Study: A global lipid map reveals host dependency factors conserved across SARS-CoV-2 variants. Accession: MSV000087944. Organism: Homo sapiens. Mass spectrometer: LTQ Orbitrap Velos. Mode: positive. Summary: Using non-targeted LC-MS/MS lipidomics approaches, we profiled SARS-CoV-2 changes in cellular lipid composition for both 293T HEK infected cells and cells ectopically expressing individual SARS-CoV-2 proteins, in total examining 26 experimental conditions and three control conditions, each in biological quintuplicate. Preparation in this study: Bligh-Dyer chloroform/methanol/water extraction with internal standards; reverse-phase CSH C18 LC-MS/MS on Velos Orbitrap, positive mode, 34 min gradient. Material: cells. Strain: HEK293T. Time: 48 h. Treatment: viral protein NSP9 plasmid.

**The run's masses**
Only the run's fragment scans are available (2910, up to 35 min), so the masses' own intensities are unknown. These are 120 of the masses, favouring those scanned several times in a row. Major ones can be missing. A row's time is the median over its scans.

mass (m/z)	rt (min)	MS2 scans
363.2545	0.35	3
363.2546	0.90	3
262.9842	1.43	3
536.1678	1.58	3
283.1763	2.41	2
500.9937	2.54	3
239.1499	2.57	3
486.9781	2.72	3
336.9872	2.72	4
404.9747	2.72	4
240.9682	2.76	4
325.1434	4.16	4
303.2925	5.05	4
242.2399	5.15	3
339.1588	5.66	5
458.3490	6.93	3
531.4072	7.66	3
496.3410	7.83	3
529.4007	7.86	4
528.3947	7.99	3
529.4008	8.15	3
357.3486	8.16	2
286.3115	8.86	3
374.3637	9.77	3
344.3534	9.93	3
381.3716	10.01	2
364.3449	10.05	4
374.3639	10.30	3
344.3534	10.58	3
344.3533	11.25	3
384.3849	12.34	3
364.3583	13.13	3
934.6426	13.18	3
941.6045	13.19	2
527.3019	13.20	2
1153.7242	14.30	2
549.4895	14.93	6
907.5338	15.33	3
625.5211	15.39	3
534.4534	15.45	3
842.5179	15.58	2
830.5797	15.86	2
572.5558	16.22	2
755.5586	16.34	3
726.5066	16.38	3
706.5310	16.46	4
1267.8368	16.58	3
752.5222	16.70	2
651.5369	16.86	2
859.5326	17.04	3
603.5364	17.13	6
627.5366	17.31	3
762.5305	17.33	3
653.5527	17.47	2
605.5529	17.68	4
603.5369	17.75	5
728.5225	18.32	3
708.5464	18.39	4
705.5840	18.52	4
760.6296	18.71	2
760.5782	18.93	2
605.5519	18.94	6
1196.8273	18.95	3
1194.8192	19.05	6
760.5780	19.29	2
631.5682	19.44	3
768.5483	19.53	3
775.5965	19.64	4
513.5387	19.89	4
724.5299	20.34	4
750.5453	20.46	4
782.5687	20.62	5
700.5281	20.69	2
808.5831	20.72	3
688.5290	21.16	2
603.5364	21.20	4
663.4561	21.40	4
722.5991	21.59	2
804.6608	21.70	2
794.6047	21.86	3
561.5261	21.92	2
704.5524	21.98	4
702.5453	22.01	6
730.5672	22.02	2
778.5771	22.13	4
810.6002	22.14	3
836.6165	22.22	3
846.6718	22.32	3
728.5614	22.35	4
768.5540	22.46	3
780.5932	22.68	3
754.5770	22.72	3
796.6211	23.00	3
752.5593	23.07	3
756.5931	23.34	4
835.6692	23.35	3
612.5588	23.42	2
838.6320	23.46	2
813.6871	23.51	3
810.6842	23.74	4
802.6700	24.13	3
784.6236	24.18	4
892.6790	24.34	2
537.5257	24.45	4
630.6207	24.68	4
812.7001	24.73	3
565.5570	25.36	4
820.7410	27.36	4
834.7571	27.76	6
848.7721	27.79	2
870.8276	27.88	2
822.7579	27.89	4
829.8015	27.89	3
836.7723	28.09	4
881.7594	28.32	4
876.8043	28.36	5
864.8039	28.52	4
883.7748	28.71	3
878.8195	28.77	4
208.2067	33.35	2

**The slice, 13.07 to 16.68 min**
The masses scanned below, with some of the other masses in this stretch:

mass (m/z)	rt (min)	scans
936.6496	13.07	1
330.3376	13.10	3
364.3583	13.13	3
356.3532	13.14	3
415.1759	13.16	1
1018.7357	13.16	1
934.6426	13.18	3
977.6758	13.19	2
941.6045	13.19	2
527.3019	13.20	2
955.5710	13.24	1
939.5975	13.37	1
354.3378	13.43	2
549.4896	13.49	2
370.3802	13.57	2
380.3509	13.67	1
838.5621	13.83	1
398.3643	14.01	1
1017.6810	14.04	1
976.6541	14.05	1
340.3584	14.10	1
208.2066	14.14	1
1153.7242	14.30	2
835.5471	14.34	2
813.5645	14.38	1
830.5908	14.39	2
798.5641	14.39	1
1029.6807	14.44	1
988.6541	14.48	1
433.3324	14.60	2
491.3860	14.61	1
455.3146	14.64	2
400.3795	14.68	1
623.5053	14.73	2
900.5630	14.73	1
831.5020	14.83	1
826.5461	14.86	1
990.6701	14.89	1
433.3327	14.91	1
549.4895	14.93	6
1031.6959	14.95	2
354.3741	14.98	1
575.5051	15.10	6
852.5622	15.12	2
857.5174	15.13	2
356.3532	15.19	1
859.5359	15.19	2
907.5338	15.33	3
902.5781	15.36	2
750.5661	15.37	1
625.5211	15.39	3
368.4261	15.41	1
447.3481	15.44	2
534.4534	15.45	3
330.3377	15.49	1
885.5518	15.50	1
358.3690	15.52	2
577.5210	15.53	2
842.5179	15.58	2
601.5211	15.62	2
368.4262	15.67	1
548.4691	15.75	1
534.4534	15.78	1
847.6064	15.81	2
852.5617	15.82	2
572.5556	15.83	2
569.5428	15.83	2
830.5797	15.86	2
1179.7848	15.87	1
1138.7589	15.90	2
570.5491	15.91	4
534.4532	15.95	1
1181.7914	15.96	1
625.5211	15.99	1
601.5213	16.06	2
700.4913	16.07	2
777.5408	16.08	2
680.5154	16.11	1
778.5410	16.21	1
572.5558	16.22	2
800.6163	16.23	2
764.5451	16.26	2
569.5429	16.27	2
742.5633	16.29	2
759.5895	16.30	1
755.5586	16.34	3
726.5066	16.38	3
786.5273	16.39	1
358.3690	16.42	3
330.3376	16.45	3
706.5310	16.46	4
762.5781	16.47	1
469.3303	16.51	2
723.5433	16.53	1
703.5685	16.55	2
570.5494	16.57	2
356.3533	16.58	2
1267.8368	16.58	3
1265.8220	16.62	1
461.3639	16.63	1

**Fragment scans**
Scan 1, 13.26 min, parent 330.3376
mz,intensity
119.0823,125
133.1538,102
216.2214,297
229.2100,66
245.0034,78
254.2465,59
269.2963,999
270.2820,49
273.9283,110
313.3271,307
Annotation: Best ion formula, uncertain: C20H44NO2+. Much of the strong signal is not assigned to this ion.

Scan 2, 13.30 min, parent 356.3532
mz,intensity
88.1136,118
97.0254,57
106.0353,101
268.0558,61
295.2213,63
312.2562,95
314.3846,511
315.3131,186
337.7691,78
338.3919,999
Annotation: Best ion formula, uncertain: C22H46NO2+. A better scan would help confirm this. Much of the strong signal is not assigned to this ion.

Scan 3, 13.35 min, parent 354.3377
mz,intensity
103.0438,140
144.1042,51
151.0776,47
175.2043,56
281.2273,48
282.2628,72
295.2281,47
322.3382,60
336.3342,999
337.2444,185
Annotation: Best ion formula, uncertain: C22H44NO2+. A better scan would help confirm this. Much of the strong signal is not assigned to this ion.

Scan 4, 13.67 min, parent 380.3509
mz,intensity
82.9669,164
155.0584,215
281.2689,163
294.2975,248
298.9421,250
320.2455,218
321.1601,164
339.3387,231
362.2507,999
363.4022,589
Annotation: Best ion formula, uncertain: C22H47NNaO2+. Another ion of the same compound would help confirm this. Much of the strong signal is not assigned to this ion.

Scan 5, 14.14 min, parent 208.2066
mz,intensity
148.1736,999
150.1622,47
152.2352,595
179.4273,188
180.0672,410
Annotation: Best ion formula, uncertain: C14H26N+. Much of the strong signal is not assigned to this ion.

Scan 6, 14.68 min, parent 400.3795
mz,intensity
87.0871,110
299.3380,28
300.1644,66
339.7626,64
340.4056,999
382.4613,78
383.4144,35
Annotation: Best ion formula, uncertain: C24H50NO3+. Much of the strong signal is not assigned to this ion.

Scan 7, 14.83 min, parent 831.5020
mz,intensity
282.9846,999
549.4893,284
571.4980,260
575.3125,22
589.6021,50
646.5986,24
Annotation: Best ion formula, uncertain: C41H77NaO13P+.

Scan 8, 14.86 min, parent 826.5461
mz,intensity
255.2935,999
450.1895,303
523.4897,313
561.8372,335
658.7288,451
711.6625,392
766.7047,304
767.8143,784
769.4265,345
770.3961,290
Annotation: Best ion formula, uncertain: C41H81NO13P+. Another ion of the same compound would help confirm this.

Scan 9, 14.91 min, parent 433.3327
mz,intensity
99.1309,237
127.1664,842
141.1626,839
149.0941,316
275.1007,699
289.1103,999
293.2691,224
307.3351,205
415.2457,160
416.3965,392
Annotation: Best ion formula, uncertain: C27H45O4+. A better scan would help confirm this. Much of the strong signal is not assigned to this ion.

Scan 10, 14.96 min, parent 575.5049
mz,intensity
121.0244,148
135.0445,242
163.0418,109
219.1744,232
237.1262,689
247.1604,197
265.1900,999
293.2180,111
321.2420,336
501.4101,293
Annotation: Best ion formula, uncertain: C37H67O4+. A better scan would help confirm this. Much of the strong signal is not assigned to this ion.

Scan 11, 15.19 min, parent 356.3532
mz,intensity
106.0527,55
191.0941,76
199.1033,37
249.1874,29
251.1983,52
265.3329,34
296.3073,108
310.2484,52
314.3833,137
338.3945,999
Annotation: Composition C22H46NO2+; not identified further. A better scan would help confirm this. Much of the strong signal is not assigned to this ion.

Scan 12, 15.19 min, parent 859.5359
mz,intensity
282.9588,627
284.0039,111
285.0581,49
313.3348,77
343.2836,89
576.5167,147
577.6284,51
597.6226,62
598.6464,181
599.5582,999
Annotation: C45H80O13P+; most likely C45H79O13P as [M+H]+. No structure assigned. A better scan would help confirm this. Estimated probability 0.73.
Peak formulas, by exact mass: 599.5582 C44H71+

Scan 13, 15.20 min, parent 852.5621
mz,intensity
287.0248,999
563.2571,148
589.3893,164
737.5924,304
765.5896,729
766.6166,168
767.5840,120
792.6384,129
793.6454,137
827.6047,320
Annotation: Best ion formula, uncertain: C43H83NO13P+.

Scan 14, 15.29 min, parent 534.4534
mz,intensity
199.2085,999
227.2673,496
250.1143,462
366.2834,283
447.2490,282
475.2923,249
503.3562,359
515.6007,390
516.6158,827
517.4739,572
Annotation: Best ion formula, uncertain: C33H60NO4+. A better scan would help confirm this. Much of the strong signal is not assigned to this ion.

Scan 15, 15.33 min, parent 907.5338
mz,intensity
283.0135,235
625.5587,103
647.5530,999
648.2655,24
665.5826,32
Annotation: C47H81NaO13P+; most likely C47H81O13P as [M+Na]+. No structure assigned. A better scan would help confirm this. Estimated probability 0.91.
Peak formulas, by exact mass: 625.5587 C42H73O3+

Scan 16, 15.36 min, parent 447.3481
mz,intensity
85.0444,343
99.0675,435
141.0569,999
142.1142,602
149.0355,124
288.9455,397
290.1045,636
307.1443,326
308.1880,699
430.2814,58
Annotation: Best ion formula, uncertain: C28H47O4+. A better scan would help confirm this. Much of the strong signal is not assigned to this ion.

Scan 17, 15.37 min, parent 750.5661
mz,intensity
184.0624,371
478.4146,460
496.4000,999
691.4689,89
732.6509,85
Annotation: A weak lead: PC 32:0;O, C40H80NO9P, [M+H]+. A better scan would help confirm this. Estimated probability 0.54.
Peak formulas, by exact mass: 496.4000 C29H54NO5+

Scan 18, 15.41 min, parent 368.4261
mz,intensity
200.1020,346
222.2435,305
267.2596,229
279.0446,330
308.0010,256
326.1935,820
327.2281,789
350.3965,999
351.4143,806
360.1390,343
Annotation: Best ion formula, uncertain: C25H54N+. Much of the strong signal is not assigned to this ion.

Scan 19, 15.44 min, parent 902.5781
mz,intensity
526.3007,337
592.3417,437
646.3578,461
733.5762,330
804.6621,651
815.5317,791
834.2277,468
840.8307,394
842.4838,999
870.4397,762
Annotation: Appears at about the same time as scan 15, and the two masses fit one molecule, C47H81O13P, as [M+Na]+ there and [M+NH4]+ here. The ion is then C47H85NO13P+.

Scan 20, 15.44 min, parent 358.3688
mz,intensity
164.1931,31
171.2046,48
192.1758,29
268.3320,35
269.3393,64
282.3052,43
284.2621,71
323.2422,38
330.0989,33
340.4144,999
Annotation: Best ion formula, uncertain: C22H48NO2+. A better scan would help confirm this.

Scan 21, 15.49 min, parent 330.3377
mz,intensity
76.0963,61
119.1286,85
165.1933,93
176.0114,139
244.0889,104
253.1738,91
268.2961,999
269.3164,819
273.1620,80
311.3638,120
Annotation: Best ion formula, uncertain: C20H44NO2+. A better scan would help confirm this. Much of the strong signal is not assigned to this ion.

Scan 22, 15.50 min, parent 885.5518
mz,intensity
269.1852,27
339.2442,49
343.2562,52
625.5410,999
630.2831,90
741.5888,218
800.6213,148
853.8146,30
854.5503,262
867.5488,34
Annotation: Probably PI 38:5, C47H81O13P, as [M+H]+. A better scan would help confirm this. Estimated probability 0.75.
Peak formulas, by exact mass: 625.5410 C38H73O6+

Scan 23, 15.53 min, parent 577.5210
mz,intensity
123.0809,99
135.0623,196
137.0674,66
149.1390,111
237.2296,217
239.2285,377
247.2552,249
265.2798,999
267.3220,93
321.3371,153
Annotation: Best ion formula, uncertain: C37H69O4+. A better scan would help confirm this. Much of the strong signal is not assigned to this ion.

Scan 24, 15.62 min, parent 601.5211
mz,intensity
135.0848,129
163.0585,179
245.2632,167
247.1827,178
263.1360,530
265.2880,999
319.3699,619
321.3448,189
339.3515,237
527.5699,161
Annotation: Best ion formula, uncertain: C39H69O4+. A better scan would help confirm this. Much of the strong signal is not assigned to this ion.

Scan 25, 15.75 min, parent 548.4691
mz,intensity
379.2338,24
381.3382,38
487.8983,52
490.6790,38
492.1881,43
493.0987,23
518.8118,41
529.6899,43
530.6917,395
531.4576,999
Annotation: Best ion formula, uncertain: C34H62NO4+. A better scan would help confirm this. Much of the strong signal is not assigned to this ion.

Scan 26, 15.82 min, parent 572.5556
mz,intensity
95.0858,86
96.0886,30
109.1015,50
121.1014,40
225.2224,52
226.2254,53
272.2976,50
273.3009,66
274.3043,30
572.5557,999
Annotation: Fragments with one fitting formula: 121.1014 C9H13+, 109.1015 C8H13+, 95.0858 C7H11+.

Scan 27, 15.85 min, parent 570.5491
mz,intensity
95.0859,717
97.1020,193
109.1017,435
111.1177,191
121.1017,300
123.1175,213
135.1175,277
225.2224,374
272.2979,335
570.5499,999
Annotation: Fragments with one fitting formula: 135.1175 C10H15+, 123.1175 C9H15+, 121.1017 C9H13+, 111.1177 C8H15+, 109.1017 C8H13+, 97.1020 C7H13+, 95.0859 C7H11+.

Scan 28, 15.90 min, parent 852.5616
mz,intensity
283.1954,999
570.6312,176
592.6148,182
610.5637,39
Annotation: Best ion formula, uncertain: C43H83NO13P+. A better scan would help confirm this.

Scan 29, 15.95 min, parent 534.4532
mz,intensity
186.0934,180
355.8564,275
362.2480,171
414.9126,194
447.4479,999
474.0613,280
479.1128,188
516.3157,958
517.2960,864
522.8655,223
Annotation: Best ion formula, uncertain: C33H60NO4+. A better scan would help confirm this. Much of the strong signal is not assigned to this ion.

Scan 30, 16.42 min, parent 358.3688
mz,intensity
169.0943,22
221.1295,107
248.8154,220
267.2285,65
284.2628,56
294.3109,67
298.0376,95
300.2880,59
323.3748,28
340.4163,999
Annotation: Best ion formula, uncertain: C22H48NO2+. Much of the strong signal is not assigned to this ion.

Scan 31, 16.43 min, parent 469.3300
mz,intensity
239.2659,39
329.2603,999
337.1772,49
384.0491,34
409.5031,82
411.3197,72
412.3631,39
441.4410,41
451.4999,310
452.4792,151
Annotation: Best ion formula, uncertain: C28H46NaO4+. A better scan would help confirm this. Much of the strong signal is not assigned to this ion.

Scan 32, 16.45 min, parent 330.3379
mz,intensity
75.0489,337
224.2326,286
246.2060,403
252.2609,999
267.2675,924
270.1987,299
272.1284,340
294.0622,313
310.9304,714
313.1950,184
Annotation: Best ion formula, uncertain: C20H44NO2+. A better scan would help confirm this. Much of the strong signal is not assigned to this ion.

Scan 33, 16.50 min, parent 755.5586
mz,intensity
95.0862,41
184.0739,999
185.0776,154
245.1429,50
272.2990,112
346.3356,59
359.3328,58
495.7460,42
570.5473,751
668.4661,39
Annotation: Candidate ion formulas, none certain: C45H75N2O7+ 0.09.

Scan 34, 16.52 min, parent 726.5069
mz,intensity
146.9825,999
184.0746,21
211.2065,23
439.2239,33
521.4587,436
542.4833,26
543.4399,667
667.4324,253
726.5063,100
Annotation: C38H74NNaO8P+; most likely C38H74NO8P as [M+Na]+. No structure assigned. Estimated probability 0.87.
Peak formulas, by exact mass: 146.9825 C2H5NaO4P+ | 521.4587 C33H61O4+ | 543.4399 C33H60NaO4+ | 667.4324 C35H65NaO8P+ | 726.5063 precursor

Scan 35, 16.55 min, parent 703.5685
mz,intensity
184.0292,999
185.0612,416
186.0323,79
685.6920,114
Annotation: Best ion formula, uncertain: C47H75O4+. A better scan would help confirm this.

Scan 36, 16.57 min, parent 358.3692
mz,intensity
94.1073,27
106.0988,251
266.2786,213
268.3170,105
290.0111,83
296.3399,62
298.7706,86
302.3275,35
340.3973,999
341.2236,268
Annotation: Best ion formula, uncertain: C22H48NO2+. A better scan would help confirm this.

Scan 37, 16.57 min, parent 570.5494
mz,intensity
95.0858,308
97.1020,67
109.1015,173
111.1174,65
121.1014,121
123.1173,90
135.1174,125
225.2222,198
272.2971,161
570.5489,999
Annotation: Best ion formula, uncertain: C35H72NO4+. A better scan would help confirm this. Estimated probability 0.76.
Peak formulas, by exact mass: 95.0858 C7H11+ | 97.1020 C7H13+ | 109.1015 C8H13+ | 111.1174 C8H15+ | 121.1014 C9H13+ | 123.1173 C9H15+ | 135.1174 C10H15+ | 225.2222 C15H29O+ | 570.5489 precursor

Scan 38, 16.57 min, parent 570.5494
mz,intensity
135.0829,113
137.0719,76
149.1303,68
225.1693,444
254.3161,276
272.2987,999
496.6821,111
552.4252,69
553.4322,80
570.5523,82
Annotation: Best ion formula, uncertain: C35H72NO4+. A better scan would help confirm this. Much of the strong signal is not assigned to this ion.

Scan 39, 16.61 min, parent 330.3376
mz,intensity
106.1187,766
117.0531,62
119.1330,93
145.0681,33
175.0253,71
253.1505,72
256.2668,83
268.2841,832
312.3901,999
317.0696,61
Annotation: Best ion formula, uncertain: C20H44NO2+. Much of the strong signal is not assigned to this ion.

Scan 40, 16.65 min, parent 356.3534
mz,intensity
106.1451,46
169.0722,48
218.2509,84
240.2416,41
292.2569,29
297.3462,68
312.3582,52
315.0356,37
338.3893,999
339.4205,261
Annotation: Best ion formula, uncertain: C22H46NO2+. Much of the strong signal is not assigned to this ion.

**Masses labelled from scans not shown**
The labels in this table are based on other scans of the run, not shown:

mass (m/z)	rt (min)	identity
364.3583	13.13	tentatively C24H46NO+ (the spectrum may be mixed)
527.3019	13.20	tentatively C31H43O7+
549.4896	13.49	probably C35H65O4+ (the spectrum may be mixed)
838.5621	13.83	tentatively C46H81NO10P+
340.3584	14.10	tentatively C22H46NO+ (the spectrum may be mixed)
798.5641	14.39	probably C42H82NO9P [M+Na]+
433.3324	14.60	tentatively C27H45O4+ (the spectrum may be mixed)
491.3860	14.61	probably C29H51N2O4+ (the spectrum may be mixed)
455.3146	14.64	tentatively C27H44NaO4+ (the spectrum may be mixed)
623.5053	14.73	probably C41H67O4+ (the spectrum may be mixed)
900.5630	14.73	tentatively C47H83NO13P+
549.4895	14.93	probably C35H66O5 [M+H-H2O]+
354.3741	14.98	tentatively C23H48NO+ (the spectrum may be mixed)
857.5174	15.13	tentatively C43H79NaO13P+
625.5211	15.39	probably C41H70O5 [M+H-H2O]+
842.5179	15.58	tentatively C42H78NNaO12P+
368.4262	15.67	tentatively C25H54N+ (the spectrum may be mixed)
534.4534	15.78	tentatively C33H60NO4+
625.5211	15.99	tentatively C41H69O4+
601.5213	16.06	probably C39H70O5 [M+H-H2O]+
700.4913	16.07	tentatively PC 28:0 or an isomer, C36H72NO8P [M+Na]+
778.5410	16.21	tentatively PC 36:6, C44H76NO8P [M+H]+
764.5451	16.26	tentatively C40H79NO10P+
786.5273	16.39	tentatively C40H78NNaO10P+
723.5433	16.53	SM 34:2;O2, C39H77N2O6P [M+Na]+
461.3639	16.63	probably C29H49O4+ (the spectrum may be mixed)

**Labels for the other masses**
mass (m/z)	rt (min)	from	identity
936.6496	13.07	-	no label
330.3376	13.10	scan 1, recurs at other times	tentatively C20H44NO2+ (the spectrum may be mixed) (perhaps background, or a peak's tail)
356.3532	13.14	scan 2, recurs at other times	tentatively C22H46NO2+ (the spectrum may be mixed) (perhaps background, or a peak's tail)
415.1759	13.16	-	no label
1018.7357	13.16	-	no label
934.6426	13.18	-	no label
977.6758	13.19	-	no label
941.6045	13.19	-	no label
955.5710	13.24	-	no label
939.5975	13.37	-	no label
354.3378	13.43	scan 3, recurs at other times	tentatively C22H44NO2+ (the spectrum may be mixed) (perhaps background, or a peak's tail)
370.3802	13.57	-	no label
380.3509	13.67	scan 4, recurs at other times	tentatively C22H47NNaO2+ (the spectrum may be mixed) (perhaps background, or a peak's tail)
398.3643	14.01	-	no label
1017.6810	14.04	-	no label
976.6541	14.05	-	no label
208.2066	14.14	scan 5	tentatively C14H26N+ (the spectrum may be mixed)
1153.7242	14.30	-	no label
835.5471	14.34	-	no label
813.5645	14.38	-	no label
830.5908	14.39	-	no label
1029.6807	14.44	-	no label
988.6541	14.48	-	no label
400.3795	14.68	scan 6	tentatively C24H50NO3+ (the spectrum may be mixed)
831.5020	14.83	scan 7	tentatively C41H77NaO13P+
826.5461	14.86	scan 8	tentatively C41H81NO13P+
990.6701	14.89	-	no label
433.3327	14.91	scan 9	tentatively C27H45O4+ (the spectrum may be mixed)
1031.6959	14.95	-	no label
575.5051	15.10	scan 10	tentatively C37H67O4+ (the spectrum may be mixed)
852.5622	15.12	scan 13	tentatively C43H83NO13P+
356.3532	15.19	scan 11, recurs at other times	probably C22H46NO2+ (the spectrum may be mixed) (perhaps background, or a peak's tail)
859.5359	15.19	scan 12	probably C45H79O13P [M+H]+
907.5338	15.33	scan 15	probably C47H81O13P [M+Na]+
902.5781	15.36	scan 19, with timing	probably [M+NH4]+ of the molecule that gives 907.5338 (C47H81O13P)
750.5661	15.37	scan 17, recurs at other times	tentatively PC 32:0;O, C40H80NO9P [M+H]+ (perhaps background, or a peak's tail)
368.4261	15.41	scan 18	tentatively C25H54N+ (the spectrum may be mixed)
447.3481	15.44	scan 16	tentatively C28H47O4+ (the spectrum may be mixed)
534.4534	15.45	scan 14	tentatively C33H60NO4+ (the spectrum may be mixed)
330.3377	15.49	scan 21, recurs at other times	tentatively C20H44NO2+ (the spectrum may be mixed) (perhaps background, or a peak's tail)
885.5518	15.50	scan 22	likely PI 38:5, C47H81O13P [M+H]+
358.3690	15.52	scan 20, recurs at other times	tentatively C22H48NO2+ (perhaps background, or a peak's tail)
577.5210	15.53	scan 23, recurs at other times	tentatively C37H69O4+ (the spectrum may be mixed) (perhaps background, or a peak's tail)
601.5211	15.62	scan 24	tentatively C39H69O4+ (the spectrum may be mixed)
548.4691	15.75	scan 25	tentatively C34H62NO4+ (the spectrum may be mixed)
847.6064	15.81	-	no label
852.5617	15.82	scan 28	tentatively C43H83NO13P+
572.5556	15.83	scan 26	no label
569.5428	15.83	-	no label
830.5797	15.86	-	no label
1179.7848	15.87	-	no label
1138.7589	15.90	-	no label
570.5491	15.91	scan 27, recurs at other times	no label (perhaps background, or a peak's tail)
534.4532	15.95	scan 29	tentatively C33H60NO4+ (the spectrum may be mixed)
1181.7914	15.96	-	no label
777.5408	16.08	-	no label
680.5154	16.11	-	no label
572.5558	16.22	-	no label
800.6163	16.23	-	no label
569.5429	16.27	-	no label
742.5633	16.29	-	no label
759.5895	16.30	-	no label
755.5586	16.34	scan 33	no label
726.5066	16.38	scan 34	probably C38H74NO8P [M+Na]+
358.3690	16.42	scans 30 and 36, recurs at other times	tentatively C22H48NO2+ (the spectrum may be mixed) (perhaps background, or a peak's tail)
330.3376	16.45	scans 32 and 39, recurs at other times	tentatively C20H44NO2+ (the spectrum may be mixed) (perhaps background, or a peak's tail)
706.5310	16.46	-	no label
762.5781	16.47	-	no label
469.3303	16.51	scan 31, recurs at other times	tentatively C28H46NaO4+ (the spectrum may be mixed) (perhaps background, or a peak's tail)
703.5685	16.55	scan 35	tentatively C47H75O4+
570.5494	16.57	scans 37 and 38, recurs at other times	tentatively C35H72NO4+ (perhaps background, or a peak's tail)
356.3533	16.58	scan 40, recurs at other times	tentatively C22H46NO2+ (the spectrum may be mixed) (perhaps background, or a peak's tail)
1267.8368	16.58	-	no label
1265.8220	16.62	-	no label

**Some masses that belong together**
- At 15.33 min, 2 masses probably come from one molecule, C47H81O13P: 907.5338 [M+Na]+ and 902.5781 [M+NH4]+.